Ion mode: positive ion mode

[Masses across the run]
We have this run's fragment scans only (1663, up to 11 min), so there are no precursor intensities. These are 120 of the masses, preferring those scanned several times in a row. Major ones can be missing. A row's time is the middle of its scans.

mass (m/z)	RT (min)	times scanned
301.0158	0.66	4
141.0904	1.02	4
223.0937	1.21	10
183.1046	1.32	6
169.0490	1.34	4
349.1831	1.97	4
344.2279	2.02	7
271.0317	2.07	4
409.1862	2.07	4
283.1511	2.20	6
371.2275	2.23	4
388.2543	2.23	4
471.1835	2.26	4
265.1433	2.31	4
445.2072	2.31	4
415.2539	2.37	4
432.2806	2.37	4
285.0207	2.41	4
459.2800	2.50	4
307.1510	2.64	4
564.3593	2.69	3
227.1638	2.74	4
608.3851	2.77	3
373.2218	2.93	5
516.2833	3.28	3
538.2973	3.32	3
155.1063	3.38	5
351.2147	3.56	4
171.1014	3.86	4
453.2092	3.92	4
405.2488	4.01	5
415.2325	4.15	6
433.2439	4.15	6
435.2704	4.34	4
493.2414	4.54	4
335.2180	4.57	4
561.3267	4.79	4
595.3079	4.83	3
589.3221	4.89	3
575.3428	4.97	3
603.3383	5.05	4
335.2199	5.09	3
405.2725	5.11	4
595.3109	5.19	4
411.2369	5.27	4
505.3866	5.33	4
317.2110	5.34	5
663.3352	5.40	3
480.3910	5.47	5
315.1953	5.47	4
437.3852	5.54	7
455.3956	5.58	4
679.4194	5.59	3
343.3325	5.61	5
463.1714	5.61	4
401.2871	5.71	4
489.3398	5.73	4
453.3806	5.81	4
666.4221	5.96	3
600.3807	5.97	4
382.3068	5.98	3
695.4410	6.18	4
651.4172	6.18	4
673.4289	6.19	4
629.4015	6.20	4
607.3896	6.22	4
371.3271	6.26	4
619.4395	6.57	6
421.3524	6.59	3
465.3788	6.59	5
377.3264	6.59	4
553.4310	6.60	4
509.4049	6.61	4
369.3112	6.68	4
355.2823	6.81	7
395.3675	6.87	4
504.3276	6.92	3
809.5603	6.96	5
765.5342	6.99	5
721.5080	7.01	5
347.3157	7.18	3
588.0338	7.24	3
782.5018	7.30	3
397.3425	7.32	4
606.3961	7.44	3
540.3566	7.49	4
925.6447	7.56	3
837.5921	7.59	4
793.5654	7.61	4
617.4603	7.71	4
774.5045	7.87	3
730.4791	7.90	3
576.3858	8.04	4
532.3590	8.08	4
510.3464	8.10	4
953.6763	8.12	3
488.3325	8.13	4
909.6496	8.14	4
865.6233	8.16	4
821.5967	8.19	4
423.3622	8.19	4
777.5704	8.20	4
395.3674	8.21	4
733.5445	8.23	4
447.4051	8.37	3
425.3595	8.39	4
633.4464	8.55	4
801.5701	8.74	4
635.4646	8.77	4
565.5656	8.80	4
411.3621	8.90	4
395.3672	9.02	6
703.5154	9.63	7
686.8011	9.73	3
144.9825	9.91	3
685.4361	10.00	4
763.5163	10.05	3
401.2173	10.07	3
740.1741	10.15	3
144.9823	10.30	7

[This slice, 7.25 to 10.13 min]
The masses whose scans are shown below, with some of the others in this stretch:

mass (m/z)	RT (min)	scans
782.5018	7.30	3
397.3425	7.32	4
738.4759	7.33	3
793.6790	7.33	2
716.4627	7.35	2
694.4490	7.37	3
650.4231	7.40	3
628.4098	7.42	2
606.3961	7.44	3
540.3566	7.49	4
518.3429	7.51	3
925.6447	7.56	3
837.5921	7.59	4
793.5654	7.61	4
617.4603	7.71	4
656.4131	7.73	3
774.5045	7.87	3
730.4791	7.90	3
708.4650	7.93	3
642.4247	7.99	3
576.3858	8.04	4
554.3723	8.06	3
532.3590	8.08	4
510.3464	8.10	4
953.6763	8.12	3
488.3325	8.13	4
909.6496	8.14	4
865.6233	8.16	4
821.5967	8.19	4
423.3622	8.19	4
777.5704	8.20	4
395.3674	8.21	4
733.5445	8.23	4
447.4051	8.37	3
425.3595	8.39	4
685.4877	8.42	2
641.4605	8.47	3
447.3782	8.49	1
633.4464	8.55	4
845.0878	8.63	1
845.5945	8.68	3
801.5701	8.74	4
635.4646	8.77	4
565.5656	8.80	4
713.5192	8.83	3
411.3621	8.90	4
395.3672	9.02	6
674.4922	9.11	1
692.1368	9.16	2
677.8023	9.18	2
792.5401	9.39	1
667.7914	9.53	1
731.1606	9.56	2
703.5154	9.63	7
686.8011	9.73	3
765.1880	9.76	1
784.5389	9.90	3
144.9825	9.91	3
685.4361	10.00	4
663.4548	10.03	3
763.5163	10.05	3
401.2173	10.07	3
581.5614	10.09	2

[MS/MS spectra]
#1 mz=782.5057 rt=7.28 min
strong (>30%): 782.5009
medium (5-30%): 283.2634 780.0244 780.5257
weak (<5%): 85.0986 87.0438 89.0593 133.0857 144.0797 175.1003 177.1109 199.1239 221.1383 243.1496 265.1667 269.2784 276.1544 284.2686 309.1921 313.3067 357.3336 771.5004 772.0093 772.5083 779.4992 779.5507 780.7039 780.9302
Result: Fragments with one fitting formula: 133.0857 C6H13O3+, 89.0593 C4H9O2+.

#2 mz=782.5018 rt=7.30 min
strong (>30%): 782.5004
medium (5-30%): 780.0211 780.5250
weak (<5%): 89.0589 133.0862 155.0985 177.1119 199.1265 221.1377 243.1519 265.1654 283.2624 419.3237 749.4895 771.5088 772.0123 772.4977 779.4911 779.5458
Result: Fragments with one fitting formula: 133.0862 C6H13O3+, 89.0589 C4H9O2+.

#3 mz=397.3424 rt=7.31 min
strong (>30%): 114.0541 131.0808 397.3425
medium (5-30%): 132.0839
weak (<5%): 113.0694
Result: Likely formula C23H44N2O3 ([M+H]+, ion C23H45N2O3+). Estimated probability 0.79.
Annotated peaks: m/z 397.3425 C23H45N2O3+ precursor | m/z 131.0808 C5H11N2O2+ | m/z 114.0541 C5H8NO2+
Candidates for C23H44N2O3 [M+H]+, with the chance of each: CCCCCCCCCCCCCCCCCC(=O)NCCN1CCOC1=O (in silico) 0.16 | other 0.84

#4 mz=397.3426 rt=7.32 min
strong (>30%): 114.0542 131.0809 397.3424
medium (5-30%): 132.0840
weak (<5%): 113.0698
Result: Likely formula C23H44N2O3 ([M+H]+, ion C23H45N2O3+). Estimated probability 0.79.
Annotated peaks: m/z 397.3424 C23H45N2O3+ precursor | m/z 131.0809 C5H11N2O2+ | m/z 114.0542 C5H8NO2+ | m/z 113.0698 C5H9N2O+
Candidates for C23H44N2O3 [M+H]+, with the chance of each: CCCCCCCCCCCCCCCCCC(=O)NCCN1CCOC1=O (in silico) 0.16 | other 0.84

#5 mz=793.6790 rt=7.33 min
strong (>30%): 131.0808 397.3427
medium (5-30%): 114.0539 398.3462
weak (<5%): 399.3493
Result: Elutes with scan 3, and the two masses fit one molecule, C23H44N2O3, as [M+H]+ there and [2M+H]+ here. So this ion is probably C46H89N4O6+.
Annotated peaks: m/z 397.3427 C23H45N2O3+ | m/z 131.0808 C5H11N2O2+ | m/z 114.0539 C5H8NO2+

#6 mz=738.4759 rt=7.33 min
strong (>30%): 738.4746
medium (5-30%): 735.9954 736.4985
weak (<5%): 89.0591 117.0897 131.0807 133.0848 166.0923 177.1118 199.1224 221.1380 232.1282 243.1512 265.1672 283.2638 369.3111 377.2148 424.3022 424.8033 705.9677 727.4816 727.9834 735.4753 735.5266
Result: Fragments with one fitting formula: 131.0807 C5H11N2O2+, 89.0591 C4H9O2+.

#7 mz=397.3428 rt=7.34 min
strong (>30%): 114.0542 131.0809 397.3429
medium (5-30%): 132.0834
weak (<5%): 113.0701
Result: Likely formula C23H44N2O3 ([M+H]+, ion C23H45N2O3+). Estimated probability 0.79.
Annotated peaks: m/z 397.3429 C23H45N2O3+ precursor | m/z 131.0809 C5H11N2O2+ | m/z 114.0542 C5H8NO2+ | m/z 113.0701 C5H9N2O+
Candidates for C23H44N2O3 [M+H]+, with the chance of each: CCCCCCCCCCCCCCCCCC(=O)NCCN1CCOC1=O (in silico) 0.16 | other 0.84

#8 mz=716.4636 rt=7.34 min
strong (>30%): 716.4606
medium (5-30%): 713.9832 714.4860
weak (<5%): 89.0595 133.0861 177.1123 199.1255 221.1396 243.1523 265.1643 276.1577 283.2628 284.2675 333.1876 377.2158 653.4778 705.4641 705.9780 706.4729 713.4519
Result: Tentative composition C34H70NO12S+. A better scan would help confirm this.

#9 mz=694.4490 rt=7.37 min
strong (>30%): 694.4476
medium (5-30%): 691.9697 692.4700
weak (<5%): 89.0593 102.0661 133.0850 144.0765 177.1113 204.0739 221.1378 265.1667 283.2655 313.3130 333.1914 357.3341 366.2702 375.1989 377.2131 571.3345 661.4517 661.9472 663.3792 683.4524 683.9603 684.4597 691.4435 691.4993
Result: Fragments with one fitting formula: 144.0765 C5H10N3O2+, 89.0593 C4H9O2+.

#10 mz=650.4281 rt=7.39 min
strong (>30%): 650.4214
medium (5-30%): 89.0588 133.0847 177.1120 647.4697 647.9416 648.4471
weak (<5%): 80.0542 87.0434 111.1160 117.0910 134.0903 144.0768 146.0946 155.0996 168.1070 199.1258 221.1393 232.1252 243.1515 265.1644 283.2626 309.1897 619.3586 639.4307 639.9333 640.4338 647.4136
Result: Fragments with one fitting formula: 117.0910 C6H13O2+, 111.1160 C8H15+, 89.0588 C4H9O2+, 87.0434 C4H7O2+.

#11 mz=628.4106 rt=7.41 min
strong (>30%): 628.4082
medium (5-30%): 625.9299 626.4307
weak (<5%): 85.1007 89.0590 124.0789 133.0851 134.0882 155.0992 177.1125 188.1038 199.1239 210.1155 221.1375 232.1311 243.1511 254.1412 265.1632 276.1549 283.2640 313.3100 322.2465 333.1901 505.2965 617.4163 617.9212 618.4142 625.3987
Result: Tentative composition C30H62NO10S+. A better scan would help confirm this.

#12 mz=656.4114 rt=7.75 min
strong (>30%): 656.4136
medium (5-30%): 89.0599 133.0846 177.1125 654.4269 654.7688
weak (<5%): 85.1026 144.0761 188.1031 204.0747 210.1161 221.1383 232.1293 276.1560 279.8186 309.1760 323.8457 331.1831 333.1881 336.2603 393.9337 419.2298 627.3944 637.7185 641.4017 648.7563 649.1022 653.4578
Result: Fragments with one fitting formula: 144.0761 C5H10N3O2+, 89.0599 C4H9O2+.

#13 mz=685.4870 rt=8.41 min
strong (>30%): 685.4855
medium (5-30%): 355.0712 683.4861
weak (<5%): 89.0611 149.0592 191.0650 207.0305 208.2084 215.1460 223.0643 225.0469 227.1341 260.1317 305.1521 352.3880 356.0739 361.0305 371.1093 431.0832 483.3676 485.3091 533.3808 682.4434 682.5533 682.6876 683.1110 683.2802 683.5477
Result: Tentative composition C38H69O10+. A better scan would help confirm this.

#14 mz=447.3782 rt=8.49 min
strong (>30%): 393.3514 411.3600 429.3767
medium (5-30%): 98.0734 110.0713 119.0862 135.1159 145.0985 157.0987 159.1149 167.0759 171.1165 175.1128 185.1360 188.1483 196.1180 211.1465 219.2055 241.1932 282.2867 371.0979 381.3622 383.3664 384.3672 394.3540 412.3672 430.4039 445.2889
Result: Fragments with one fitting formula: 171.1165 C13H15+, 135.1159 C10H15+, 110.0713 C5H8N3+.

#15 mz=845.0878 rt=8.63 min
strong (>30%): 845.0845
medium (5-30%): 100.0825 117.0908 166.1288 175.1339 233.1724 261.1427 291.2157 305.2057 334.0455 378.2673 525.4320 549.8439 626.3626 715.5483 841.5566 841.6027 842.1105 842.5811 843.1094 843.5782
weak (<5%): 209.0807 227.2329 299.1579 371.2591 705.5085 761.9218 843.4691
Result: Fragments with one fitting formula: 117.0908 C6H13O2+.

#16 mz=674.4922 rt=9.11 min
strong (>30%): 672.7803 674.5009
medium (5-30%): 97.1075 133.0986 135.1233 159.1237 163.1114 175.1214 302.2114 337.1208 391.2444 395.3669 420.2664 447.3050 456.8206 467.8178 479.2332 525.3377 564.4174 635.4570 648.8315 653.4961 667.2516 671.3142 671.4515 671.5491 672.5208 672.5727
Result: Fragments with one fitting formula: 163.1114 C11H15O+, 159.1237 C6H15N4O+.

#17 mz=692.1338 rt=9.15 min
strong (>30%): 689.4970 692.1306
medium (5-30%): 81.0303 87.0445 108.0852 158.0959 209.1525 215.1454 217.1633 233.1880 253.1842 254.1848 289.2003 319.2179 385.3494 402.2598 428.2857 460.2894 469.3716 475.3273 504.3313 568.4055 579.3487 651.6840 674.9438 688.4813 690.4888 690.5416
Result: Fragments with one fitting formula: 158.0959 C11H12N+, 87.0445 C4H7O2+.

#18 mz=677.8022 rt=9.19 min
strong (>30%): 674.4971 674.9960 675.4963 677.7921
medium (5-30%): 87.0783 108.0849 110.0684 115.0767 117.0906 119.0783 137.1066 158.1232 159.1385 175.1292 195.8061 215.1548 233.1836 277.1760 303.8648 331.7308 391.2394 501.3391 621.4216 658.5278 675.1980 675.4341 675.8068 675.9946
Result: Fragments with one fitting formula: 137.1066 C8H13N2+, 117.0906 C6H13O2+.

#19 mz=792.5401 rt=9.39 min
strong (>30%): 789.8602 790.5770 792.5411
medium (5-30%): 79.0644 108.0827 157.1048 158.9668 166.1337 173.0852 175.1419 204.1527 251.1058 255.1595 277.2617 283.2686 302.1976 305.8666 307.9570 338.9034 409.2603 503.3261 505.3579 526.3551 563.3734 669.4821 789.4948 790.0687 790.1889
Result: Fragments with one fitting formula: 166.1337 C9H16N3+.

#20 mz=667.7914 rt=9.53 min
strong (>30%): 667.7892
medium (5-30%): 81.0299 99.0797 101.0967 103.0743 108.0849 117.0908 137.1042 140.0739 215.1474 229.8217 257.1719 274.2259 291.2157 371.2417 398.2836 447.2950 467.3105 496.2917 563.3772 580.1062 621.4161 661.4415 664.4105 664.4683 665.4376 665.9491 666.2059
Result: Fragments with one fitting formula: 117.0908 C6H13O2+.

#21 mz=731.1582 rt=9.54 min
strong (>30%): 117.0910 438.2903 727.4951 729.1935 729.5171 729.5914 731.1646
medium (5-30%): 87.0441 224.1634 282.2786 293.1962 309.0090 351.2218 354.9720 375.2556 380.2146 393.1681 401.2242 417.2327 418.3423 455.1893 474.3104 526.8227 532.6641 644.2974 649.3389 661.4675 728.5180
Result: Fragments with one fitting formula: 117.0910 C6H13O2+, 87.0441 C4H7O2+.

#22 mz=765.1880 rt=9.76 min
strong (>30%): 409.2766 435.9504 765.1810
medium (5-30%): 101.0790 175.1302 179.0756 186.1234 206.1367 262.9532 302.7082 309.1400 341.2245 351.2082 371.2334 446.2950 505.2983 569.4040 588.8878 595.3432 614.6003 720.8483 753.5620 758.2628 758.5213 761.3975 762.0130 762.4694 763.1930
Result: Tentative composition C32H38NaO20+. A better scan would help confirm this.

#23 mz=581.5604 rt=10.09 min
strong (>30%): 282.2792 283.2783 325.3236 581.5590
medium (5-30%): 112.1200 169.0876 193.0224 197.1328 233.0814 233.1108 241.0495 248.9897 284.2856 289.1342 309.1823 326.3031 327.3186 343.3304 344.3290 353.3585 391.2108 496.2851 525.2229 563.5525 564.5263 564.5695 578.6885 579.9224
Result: Tentative composition C36H73N2O3+.

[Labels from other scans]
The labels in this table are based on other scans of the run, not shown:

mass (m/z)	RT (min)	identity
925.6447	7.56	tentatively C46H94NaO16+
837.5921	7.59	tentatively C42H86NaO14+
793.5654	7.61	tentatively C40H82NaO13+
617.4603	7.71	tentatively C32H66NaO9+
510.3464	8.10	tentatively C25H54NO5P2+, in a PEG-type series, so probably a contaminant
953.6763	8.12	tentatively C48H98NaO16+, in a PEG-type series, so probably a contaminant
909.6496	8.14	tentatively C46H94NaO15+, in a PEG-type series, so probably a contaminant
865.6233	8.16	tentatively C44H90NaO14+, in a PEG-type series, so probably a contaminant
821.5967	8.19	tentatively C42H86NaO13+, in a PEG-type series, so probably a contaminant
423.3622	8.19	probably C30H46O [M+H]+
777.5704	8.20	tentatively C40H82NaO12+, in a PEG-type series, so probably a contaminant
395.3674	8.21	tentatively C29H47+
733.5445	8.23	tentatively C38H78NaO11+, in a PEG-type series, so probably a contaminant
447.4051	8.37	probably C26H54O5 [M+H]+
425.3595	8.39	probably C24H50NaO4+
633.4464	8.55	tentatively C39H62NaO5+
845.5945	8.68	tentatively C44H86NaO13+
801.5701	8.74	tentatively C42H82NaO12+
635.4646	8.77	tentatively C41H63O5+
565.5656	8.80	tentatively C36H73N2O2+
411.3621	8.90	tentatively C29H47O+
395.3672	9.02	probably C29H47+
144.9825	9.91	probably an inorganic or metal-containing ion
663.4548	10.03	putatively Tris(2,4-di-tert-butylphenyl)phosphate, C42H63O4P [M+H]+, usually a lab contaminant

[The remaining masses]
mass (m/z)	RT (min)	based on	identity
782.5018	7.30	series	likely an ethoxylated polymer, in a series with steps of C2H4O
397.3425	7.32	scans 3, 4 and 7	probably C23H44N2O3 [M+H]+
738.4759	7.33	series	likely an ethoxylated polymer, in a series with steps of C2H4O
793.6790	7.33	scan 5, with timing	probably [2M+H]+ of the molecule that gives 397.3425 (C23H44N2O3)
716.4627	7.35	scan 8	tentatively C34H70NO12S+, in a PEG-type series, so probably a contaminant
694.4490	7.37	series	likely an ethoxylated polymer, in a series with steps of C2H4O
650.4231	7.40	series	likely an ethoxylated polymer, in a series with steps of C2H4O
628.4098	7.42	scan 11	tentatively C30H62NO10S+, in a PEG-type series, so probably a contaminant
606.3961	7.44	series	likely an ethoxylated polymer, in a series with steps of C2H4O
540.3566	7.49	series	likely an ethoxylated polymer, in a series with steps of C2H4O
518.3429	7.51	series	likely an ethoxylated polymer, in a series with steps of C2H4O
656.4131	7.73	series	likely an ethoxylated polymer, in a series with steps of C2H4O
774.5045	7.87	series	likely an ethoxylated polymer, in a series with steps of C2H4O
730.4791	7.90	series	likely an ethoxylated polymer, in a series with steps of C2H4O
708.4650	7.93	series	likely an ethoxylated polymer, in a series with steps of C2H4O
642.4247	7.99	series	likely an ethoxylated polymer, in a series with steps of C2H4O
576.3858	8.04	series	likely an ethoxylated polymer, in a series with steps of C2H4O
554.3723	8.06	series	likely an ethoxylated polymer, in a series with steps of C2H4O
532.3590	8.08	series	likely an ethoxylated polymer, in a series with steps of C2H4O
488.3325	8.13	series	likely an ethoxylated polymer, in a series with steps of C2H4O
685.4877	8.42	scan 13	tentatively C38H69O10+
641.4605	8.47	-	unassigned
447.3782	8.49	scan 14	unassigned
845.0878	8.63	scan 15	unassigned
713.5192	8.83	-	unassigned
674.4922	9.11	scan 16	unassigned
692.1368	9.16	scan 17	unassigned
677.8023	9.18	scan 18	unassigned
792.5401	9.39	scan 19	unassigned
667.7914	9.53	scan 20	unassigned
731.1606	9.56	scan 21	unassigned
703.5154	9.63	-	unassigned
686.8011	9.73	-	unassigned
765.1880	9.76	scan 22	tentatively C32H38NaO20+
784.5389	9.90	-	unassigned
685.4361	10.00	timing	probably [M+Na]+ of the molecule that gives 663.4548 (putatively Tris(2,4-di-tert-butylphenyl)phosphate), usually a lab contaminant
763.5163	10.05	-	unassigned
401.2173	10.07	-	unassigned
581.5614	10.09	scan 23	tentatively C36H73N2O3+

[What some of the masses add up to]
- At 7.32 min, 2 masses probably come from one molecule, C23H44N2O3: 397.3425 [M+H]+ and 793.6790 [2M+H]+.
- At 10.03 min, 2 masses probably come from one molecule, putatively Tris(2,4-di-tert-butylphenyl)phosphate (C42H63O4P), usually a lab contaminant: 663.4548 [M+H]+ and 685.4361 [M+Na]+.